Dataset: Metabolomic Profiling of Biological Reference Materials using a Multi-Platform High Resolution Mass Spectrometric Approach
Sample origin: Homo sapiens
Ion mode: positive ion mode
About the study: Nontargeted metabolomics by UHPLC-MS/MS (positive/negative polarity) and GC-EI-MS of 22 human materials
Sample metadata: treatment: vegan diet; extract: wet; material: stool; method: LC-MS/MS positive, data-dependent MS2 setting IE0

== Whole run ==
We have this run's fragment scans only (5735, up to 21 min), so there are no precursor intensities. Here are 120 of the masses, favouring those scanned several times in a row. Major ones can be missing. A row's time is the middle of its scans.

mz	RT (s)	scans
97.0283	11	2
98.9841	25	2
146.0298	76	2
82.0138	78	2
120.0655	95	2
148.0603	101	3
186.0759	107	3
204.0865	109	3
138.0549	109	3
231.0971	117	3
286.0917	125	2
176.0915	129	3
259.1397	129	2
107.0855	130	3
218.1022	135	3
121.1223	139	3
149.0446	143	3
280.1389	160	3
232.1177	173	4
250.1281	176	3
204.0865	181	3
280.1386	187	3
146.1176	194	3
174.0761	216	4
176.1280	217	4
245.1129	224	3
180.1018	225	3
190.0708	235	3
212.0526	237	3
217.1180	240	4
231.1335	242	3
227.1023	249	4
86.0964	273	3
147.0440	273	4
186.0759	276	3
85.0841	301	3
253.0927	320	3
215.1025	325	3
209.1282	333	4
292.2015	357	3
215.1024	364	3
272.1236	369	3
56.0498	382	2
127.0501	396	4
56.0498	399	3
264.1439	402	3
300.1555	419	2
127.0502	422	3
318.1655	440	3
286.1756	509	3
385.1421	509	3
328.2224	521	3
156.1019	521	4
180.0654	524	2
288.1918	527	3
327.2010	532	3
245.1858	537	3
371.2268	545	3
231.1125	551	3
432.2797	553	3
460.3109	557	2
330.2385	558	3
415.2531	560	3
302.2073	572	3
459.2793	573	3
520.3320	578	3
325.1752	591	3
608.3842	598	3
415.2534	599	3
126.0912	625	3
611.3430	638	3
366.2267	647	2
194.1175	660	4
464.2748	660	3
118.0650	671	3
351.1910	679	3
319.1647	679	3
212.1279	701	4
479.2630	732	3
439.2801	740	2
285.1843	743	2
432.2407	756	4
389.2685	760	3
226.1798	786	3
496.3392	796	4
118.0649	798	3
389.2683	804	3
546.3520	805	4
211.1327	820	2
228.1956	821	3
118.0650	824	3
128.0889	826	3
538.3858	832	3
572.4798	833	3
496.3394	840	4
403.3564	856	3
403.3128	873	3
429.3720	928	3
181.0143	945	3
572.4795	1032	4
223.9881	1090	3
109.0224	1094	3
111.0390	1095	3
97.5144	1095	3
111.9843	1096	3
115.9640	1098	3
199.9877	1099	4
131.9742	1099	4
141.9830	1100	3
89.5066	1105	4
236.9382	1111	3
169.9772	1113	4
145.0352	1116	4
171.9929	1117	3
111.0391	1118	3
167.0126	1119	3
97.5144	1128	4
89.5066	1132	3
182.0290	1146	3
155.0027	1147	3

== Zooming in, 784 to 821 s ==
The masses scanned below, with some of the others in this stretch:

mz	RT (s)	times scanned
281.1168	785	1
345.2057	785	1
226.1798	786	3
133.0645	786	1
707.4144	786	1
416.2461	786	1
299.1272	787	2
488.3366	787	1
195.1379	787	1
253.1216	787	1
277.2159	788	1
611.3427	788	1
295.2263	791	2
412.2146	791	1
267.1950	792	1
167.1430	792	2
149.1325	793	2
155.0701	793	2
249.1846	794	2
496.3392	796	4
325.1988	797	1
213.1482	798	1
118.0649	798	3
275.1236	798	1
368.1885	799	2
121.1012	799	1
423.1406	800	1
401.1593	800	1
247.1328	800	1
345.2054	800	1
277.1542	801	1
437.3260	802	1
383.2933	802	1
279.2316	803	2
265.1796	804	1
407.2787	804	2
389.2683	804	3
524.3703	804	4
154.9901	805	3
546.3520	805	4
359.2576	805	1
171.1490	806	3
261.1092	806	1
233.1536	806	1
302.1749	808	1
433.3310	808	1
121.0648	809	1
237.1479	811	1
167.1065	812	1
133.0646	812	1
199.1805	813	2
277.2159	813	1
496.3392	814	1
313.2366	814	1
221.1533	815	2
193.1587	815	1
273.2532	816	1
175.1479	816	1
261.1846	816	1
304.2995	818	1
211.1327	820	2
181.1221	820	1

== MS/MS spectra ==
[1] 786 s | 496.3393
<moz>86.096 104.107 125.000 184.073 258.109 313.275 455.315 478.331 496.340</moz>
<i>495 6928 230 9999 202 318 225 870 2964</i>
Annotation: LPC 16:0, C24H50NO7P, [M+H]+; lysophosphatidylcholine by its class-specific fragments.
Annotated peaks: m/z 86.096 C5H12N+; m/z 104.107 C5H14NO+; m/z 184.073 C5H15NO4P+; m/z 496.340 precursor

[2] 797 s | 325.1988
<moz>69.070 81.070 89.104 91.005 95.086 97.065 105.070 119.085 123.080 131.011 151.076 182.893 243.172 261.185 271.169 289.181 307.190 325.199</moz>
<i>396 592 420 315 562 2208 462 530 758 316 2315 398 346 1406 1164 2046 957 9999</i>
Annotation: Fragments with one fitting formula: 123.080 C8H11O+, 119.085 C9H11+, 105.070 C8H9+, 97.065 C6H9O+, 95.086 C7H11+, 81.070 C6H9+, 69.070 C5H9+.

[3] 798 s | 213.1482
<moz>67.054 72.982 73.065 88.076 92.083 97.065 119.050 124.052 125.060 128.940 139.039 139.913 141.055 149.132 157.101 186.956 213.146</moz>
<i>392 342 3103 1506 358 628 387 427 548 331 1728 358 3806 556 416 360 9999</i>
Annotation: Neutral losses: CH2O2 + H2O to 149.132. Fragments with one fitting formula: 149.132 C11H17+, 141.055 C7H9O3+, 125.060 C7H9O2+, 97.065 C6H9O+, 73.065 C4H9O+, 67.054 C5H7+.

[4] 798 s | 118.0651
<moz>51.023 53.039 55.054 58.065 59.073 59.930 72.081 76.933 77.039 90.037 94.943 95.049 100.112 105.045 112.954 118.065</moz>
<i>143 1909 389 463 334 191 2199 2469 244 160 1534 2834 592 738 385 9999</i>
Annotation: Ion formula C8H8N+; adduct and structure open.

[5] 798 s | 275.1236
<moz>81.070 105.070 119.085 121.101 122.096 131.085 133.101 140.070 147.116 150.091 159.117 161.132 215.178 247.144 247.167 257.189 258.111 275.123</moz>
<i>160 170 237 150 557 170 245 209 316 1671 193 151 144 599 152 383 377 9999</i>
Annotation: Fragments with one fitting formula: 161.132 C12H17+, 159.117 C12H15+, 147.116 C11H15+, 140.070 C7H10NO2+, 133.101 C10H13+, 131.085 C10H11+, 121.101 C9H13+, 119.085 C9H11+, 105.070 C8H9+, 81.070 C6H9+.

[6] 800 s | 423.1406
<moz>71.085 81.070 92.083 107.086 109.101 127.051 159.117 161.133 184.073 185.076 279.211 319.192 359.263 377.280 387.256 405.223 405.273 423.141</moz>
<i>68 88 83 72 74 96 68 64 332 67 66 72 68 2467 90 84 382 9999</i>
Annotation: Ion formula C22H24NaO7+; adduct and structure open. Another ion of the same compound would help confirm this.

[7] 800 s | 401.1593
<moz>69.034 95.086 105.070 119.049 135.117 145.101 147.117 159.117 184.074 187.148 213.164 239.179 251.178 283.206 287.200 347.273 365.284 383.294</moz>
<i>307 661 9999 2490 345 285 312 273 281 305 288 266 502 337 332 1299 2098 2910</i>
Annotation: Likely formula C22H24O7 ([M+H]+, ion C22H25O7+).
Annotated peaks: m/z 95.086 C7H11+; m/z 105.070 C8H9+; m/z 119.049 C8H7O+; m/z 251.178 C19H23+ (loss of C3H2O7)

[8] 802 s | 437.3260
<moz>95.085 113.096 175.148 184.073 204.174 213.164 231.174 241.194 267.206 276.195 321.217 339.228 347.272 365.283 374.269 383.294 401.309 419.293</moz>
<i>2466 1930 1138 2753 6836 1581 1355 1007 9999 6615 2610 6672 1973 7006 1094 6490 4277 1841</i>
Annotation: Likely formula C26H44O5 ([M+H]+, ion C26H45O5+).

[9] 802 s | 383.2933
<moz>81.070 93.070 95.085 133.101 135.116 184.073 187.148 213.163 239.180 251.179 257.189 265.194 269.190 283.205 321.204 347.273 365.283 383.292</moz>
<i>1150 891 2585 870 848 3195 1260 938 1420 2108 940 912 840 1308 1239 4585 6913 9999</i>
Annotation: Neutral losses: H2O to 365.283, 2 H2O to 347.273. Fragments with one fitting formula: 135.116 C10H15+, 133.101 C10H13+, 95.085 C7H11+, 93.070 C7H9+, 81.070 C6H9+.

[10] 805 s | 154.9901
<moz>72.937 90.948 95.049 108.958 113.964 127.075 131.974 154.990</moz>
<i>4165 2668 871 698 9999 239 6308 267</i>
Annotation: Likely inorganic or metal-containing ion.

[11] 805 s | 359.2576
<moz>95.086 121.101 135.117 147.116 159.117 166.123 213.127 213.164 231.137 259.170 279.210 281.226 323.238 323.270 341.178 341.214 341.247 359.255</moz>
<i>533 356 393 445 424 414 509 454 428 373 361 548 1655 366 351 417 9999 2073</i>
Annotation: [M+H-2H2O]+ of C23H38O5; probably Norcholic acid, CC(CC(=O)O)C1CCC2C3C(O)CC4CC(O)CCC4(C)C3CC(O)C12C or a near isomer. Likely class: Steroids and steroid derivatives.
Annotated peaks: m/z 95.086 C7H11+; m/z 147.116 C11H15+; m/z 159.117 C12H15+; m/z 213.127 C15H17O+ (loss of C8H18O2); m/z 213.164 C16H21+ (loss of C7H14O3); m/z 231.137 C15H19O2+ (loss of C8H16O); m/z 281.226 C21H29+ (loss of C2H6O3); m/z 323.238 C23H31O+ (loss of 2 H2O); m/z 341.247 C23H33O2+ (loss of H2O); m/z 359.255 precursor

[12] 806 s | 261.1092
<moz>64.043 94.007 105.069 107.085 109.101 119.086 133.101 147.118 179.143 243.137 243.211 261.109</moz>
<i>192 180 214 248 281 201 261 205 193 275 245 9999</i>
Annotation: Best ion formula, uncertain: C13H18NaO4+. This scan alone may not settle the call.

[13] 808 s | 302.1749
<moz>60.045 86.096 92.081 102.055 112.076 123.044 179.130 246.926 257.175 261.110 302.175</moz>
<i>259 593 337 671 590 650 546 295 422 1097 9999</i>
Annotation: Best ion formula, uncertain: C18H24NO3+.
Ranked candidates for C18H23NO3 [M+H]+: O=C(C=CC=CCCc1ccc(O)c(O)c1)N1CCCCC1 (in silico) 0.17; other 0.83
Annotated peaks: m/z 60.045 C2H6NO+; m/z 86.096 C5H12N+; m/z 102.055 C4H8NO2+; m/z 112.076 C6H10NO+ (loss of C12H14O2); m/z 123.044 C7H7O2+ (loss of C11H17NO); m/z 179.130 C11H17NO+•; m/z 302.175 precursor

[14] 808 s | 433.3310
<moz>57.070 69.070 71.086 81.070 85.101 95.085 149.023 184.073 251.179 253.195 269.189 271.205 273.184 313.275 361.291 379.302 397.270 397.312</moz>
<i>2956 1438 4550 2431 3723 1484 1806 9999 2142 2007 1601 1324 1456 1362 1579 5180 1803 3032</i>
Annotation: Fragments with one fitting formula: 95.085 C7H11+, 85.101 C6H13+, 81.070 C6H9+, 71.086 C5H11+, 69.070 C5H9+, 57.070 C4H9+.

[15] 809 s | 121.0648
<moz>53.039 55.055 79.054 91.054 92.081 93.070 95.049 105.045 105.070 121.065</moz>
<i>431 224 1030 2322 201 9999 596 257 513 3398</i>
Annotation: Ion formula C8H9O+; adduct and structure open. Likely class: Benzene and substituted derivatives.
Annotated peaks: m/z 53.039 C4H5+ (loss of C4H4O); m/z 79.054 C6H7+ (loss of C2H2O); m/z 91.054 C7H7+ (loss of CH2O); m/z 93.070 C7H9+ (loss of CO); m/z 95.049 C6H7O+ (loss of C2H2); m/z 121.065 precursor

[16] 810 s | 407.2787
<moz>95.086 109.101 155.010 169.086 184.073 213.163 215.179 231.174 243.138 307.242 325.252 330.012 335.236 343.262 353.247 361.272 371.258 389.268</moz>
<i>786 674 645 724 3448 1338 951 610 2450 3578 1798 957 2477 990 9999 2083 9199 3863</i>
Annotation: C24H38O5, [M+H]+: 3-alpha-7-beta-12-keto or an isomer (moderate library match). CC(CCC(=O)O)C1CCC2C3C(O)CC4CC(O)CCC4(C)C3CC(=O)C12C. (Lipids and lipid-like molecules > Steroids and steroid derivatives).
Annotated peaks: m/z 95.086 C7H11+; m/z 109.101 C8H13+; m/z 213.163 C16H21+ (loss of C8H18O5); m/z 231.174 C16H23O+ (loss of C8H16O4); m/z 307.242 C23H31+; m/z 325.252 C23H33O+; m/z 335.236 C24H31O+; m/z 343.262 C23H35O2+ (loss of CH2O2 + H2O); m/z 353.247 C24H33O2+ (loss of 3 H2O); m/z 371.258 C24H35O3+ (loss of 2 H2O); m/z 389.268 C24H37O4+ (loss of H2O)

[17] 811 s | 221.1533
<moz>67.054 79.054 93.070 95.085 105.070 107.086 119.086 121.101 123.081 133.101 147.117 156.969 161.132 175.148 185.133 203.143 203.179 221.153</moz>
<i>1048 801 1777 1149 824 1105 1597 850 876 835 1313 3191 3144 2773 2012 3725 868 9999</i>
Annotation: Ion formula C14H21O2+; adduct and structure open.
Annotated peaks: m/z 67.054 C5H7+ (loss of C9H14O2); m/z 79.054 C6H7+ (loss of C8H14O2); m/z 93.070 C7H9+ (loss of C7H12O2); m/z 95.085 C7H11+ (loss of C7H10O2); m/z 105.070 C8H9+ (loss of C6H12O2); m/z 107.086 C8H11+ (loss of C6H10O2); m/z 119.086 C9H11+ (loss of C5H10O2); m/z 121.101 C9H13+ (loss of C5H8O2); m/z 123.081 C8H11O+ (loss of C6H10O); m/z 133.101 C10H13+ (loss of C4H8O2); m/z 147.117 C11H15+ (loss of C3H6O2); m/z 161.132 C12H17+ (loss of C2H4O2); m/z 175.148 C13H19+ (loss of CH2O2); m/z 185.133 C14H17+ (loss of 2 H2O); m/z 203.143 C14H19O+ (loss of H2O); m/z 221.153 precursor

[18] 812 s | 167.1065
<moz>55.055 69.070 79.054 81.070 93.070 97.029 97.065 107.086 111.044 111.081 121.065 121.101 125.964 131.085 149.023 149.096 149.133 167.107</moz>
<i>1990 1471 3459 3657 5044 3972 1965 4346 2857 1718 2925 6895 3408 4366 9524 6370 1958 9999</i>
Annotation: Ion formula C10H15O2+; adduct and structure open.
Annotated peaks: m/z 55.055 C4H7+ (loss of C6H8O2); m/z 69.070 C5H9+ (loss of C5H6O2); m/z 79.054 C6H7+ (loss of C4H8O2); m/z 81.070 C6H9+ (loss of C4H6O2); m/z 93.070 C7H9+ (loss of C3H6O2); m/z 97.029 C5H5O2+ (loss of C5H10); m/z 97.065 C6H9O+ (loss of C4H6O); m/z 107.086 C8H11+ (loss of C2H4O2); m/z 111.044 C6H7O2+ (loss of C4H8); m/z 111.081 C7H11O+ (loss of C3H4O); m/z 121.065 C8H9O+ (loss of C2H6O); m/z 121.101 C9H13+ (loss of CH2O2); m/z 131.085 C10H11+ (loss of 2 H2O); m/z 149.096 C10H13O+ (loss of H2O); m/z 167.107 precursor

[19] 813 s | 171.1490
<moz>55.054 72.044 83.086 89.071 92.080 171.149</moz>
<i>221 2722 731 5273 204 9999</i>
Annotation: Likely formula C9H18N2O ([M+H]+, ion C9H19N2O+).
Ranked candidates for C9H18N2O [M+H]+: 3-Cyclohexyl-1,1-dimethylurea, CN(C)C(=O)NC1CCCCC1 0.28; other 0.72
Annotated peaks: m/z 55.054 C4H7+ (loss of C5H12N2O); m/z 72.044 C3H6NO+ (loss of C6H13N); m/z 83.086 C6H11+ (loss of C3H8N2O); m/z 89.071 C3H9N2O+ (loss of C6H10); m/z 171.149 precursor

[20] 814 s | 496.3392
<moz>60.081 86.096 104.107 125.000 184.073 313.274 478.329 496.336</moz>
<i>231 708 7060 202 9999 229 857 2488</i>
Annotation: Lipid: LPC 16:0 (C24H50NO7P, [M+H]+).
Annotated peaks: m/z 86.096 C5H12N+; m/z 104.107 C5H14NO+; m/z 184.073 C5H15NO4P+; m/z 478.329 C24H49NO6P+ (loss of H2O); m/z 496.336 precursor

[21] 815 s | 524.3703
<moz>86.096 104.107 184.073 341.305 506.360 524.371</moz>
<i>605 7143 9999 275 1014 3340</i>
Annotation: LPC 18:0, C26H54NO7P, [M+H]+; lysophosphatidylcholine by its class-specific fragments.
Annotated peaks: m/z 86.096 C5H12N+; m/z 104.107 C5H14NO+; m/z 184.073 C5H15NO4P+; m/z 506.360 C26H53NO6P+ (loss of H2O); m/z 524.371 precursor

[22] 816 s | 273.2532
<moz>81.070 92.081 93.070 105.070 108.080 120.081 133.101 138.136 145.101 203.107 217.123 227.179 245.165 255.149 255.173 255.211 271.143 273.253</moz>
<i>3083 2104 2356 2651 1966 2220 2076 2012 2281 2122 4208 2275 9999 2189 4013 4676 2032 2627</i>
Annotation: Unassigned.

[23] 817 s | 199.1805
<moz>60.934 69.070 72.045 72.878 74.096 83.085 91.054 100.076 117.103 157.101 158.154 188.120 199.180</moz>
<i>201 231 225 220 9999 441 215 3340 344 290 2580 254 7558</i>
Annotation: Likely formula C11H22N2O ([M+H]+, ion C11H23N2O+). Likely class: Organic carbonic acids and derivatives.
Ranked candidates for C11H22N2O [M+H]+: 3-cyclohexyl-1,1-diethylurea, CCN(CC)C(=O)NC1CCCCC1 0.30; other 0.70
Annotated peaks: m/z 74.096 C4H12N+ (loss of C7H11NO); m/z 83.085 C6H11+ (loss of C5H12N2O); m/z 100.076 C5H10NO+ (loss of C6H13N); m/z 158.154 C9H20NO+ (loss of C2H3N); m/z 199.180 precursor

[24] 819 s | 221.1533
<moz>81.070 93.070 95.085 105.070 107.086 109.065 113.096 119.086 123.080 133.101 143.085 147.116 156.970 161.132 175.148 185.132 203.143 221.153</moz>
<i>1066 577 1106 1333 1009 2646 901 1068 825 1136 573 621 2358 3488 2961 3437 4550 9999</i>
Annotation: Ion formula C14H21O2+; adduct and structure open.
Annotated peaks: m/z 81.070 C6H9+ (loss of C8H12O2); m/z 93.070 C7H9+ (loss of C7H12O2); m/z 95.085 C7H11+ (loss of C7H10O2); m/z 105.070 C8H9+ (loss of C6H12O2); m/z 107.086 C8H11+ (loss of C6H10O2); m/z 109.065 C7H9O+ (loss of C7H12O); m/z 113.096 C7H13O+ (loss of C7H8O); m/z 119.086 C9H11+ (loss of C5H10O2); m/z 123.080 C8H11O+ (loss of C6H10O); m/z 133.101 C10H13+ (loss of C4H8O2); m/z 143.085 C11H11+; m/z 147.116 C11H15+ (loss of C3H6O2); m/z 161.132 C12H17+ (loss of C2H4O2); m/z 175.148 C13H19+ (loss of CH2O2); m/z 185.132 C14H17+ (loss of 2 H2O); m/z 203.143 C14H19O+ (loss of H2O); m/z 221.153 precursor

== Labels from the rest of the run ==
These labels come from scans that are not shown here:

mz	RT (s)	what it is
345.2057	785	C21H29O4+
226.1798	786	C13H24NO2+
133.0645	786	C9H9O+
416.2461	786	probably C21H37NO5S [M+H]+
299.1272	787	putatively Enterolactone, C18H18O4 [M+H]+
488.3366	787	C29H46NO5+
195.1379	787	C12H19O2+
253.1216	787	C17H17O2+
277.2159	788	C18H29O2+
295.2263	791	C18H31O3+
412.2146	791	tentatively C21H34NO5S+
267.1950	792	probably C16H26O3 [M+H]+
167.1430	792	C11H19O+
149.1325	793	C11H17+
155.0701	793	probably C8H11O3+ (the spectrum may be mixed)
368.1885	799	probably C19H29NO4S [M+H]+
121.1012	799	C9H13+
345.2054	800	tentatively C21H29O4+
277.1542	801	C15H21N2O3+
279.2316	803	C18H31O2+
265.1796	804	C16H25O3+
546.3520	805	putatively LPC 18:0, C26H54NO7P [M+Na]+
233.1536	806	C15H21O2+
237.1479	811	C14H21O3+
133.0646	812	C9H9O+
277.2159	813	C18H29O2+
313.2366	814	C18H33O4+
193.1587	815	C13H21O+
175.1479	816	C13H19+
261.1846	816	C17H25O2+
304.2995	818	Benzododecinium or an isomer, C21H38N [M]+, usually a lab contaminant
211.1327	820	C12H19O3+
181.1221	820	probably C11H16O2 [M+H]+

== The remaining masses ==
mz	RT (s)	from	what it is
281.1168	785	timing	probably [M+H-H2O]+ of the molecule that gives 299.1272 (putatively Enterolactone)
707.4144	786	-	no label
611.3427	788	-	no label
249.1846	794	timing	probably [M+H-H2O]+ of the molecule that gives 267.1950 (C16H26O3)
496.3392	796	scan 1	LPC 16:0, C24H50NO7P [M+H]+
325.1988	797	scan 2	no label
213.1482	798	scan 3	no label
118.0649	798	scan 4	probably C8H8N+
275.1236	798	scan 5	no label
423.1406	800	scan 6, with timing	probably [M+Na]+ of the molecule that gives 401.1593 (C22H24O7)
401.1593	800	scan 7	probably C22H24O7 [M+H]+
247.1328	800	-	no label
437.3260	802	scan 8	probably C26H44O5 [M+H]+
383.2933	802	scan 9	no label
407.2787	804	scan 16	tentatively 3-alpha-7-beta-12-keto or an isomer, C24H38O5 [M+H]+
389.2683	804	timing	probably [M+H-H2O]+ of the molecule that gives 407.2787 (tentatively 3-alpha-7-beta-12-keto or an isomer)
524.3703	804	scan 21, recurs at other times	LPC 18:0, C26H54NO7P [M+H]+ (perhaps background, or a peak's tail)
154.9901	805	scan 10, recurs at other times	probably an inorganic or metal-containing ion (perhaps background, or a peak's tail)
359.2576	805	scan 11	likely Norcholic acid or an isomer, C23H38O5 [M+H-2H2O]+
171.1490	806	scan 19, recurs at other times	probably C9H18N2O [M+H]+ (perhaps background, or a peak's tail)
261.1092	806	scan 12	tentatively C13H18NaO4+
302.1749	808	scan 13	tentatively C18H24NO3+
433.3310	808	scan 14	no label
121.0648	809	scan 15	C8H9O+
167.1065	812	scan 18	C10H15O2+
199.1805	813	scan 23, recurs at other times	probably C11H22N2O [M+H]+ (perhaps background, or a peak's tail)
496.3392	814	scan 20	LPC 16:0, C24H50NO7P [M+H]+
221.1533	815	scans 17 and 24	C14H21O2+
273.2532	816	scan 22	no label

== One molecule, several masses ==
- At 787 s, 2 masses probably come from one molecule, putatively Enterolactone (C18H18O4): 299.1272 [M+H]+ and 281.1168 [M+H-H2O]+.
- At 792 s, 2 masses probably come from one molecule, C16H26O3: 267.1950 [M+H]+ and 249.1846 [M+H-H2O]+.
- At 800 s, 2 masses probably come from one molecule, C22H24O7: 401.1593 [M+H]+ and 423.1406 [M+Na]+.
- At 804 s, 2 masses probably come from one molecule, tentatively 3-alpha-7-beta-12-keto or an isomer (C24H38O5): 407.2787 [M+H]+ and 389.2683 [M+H-H2O]+.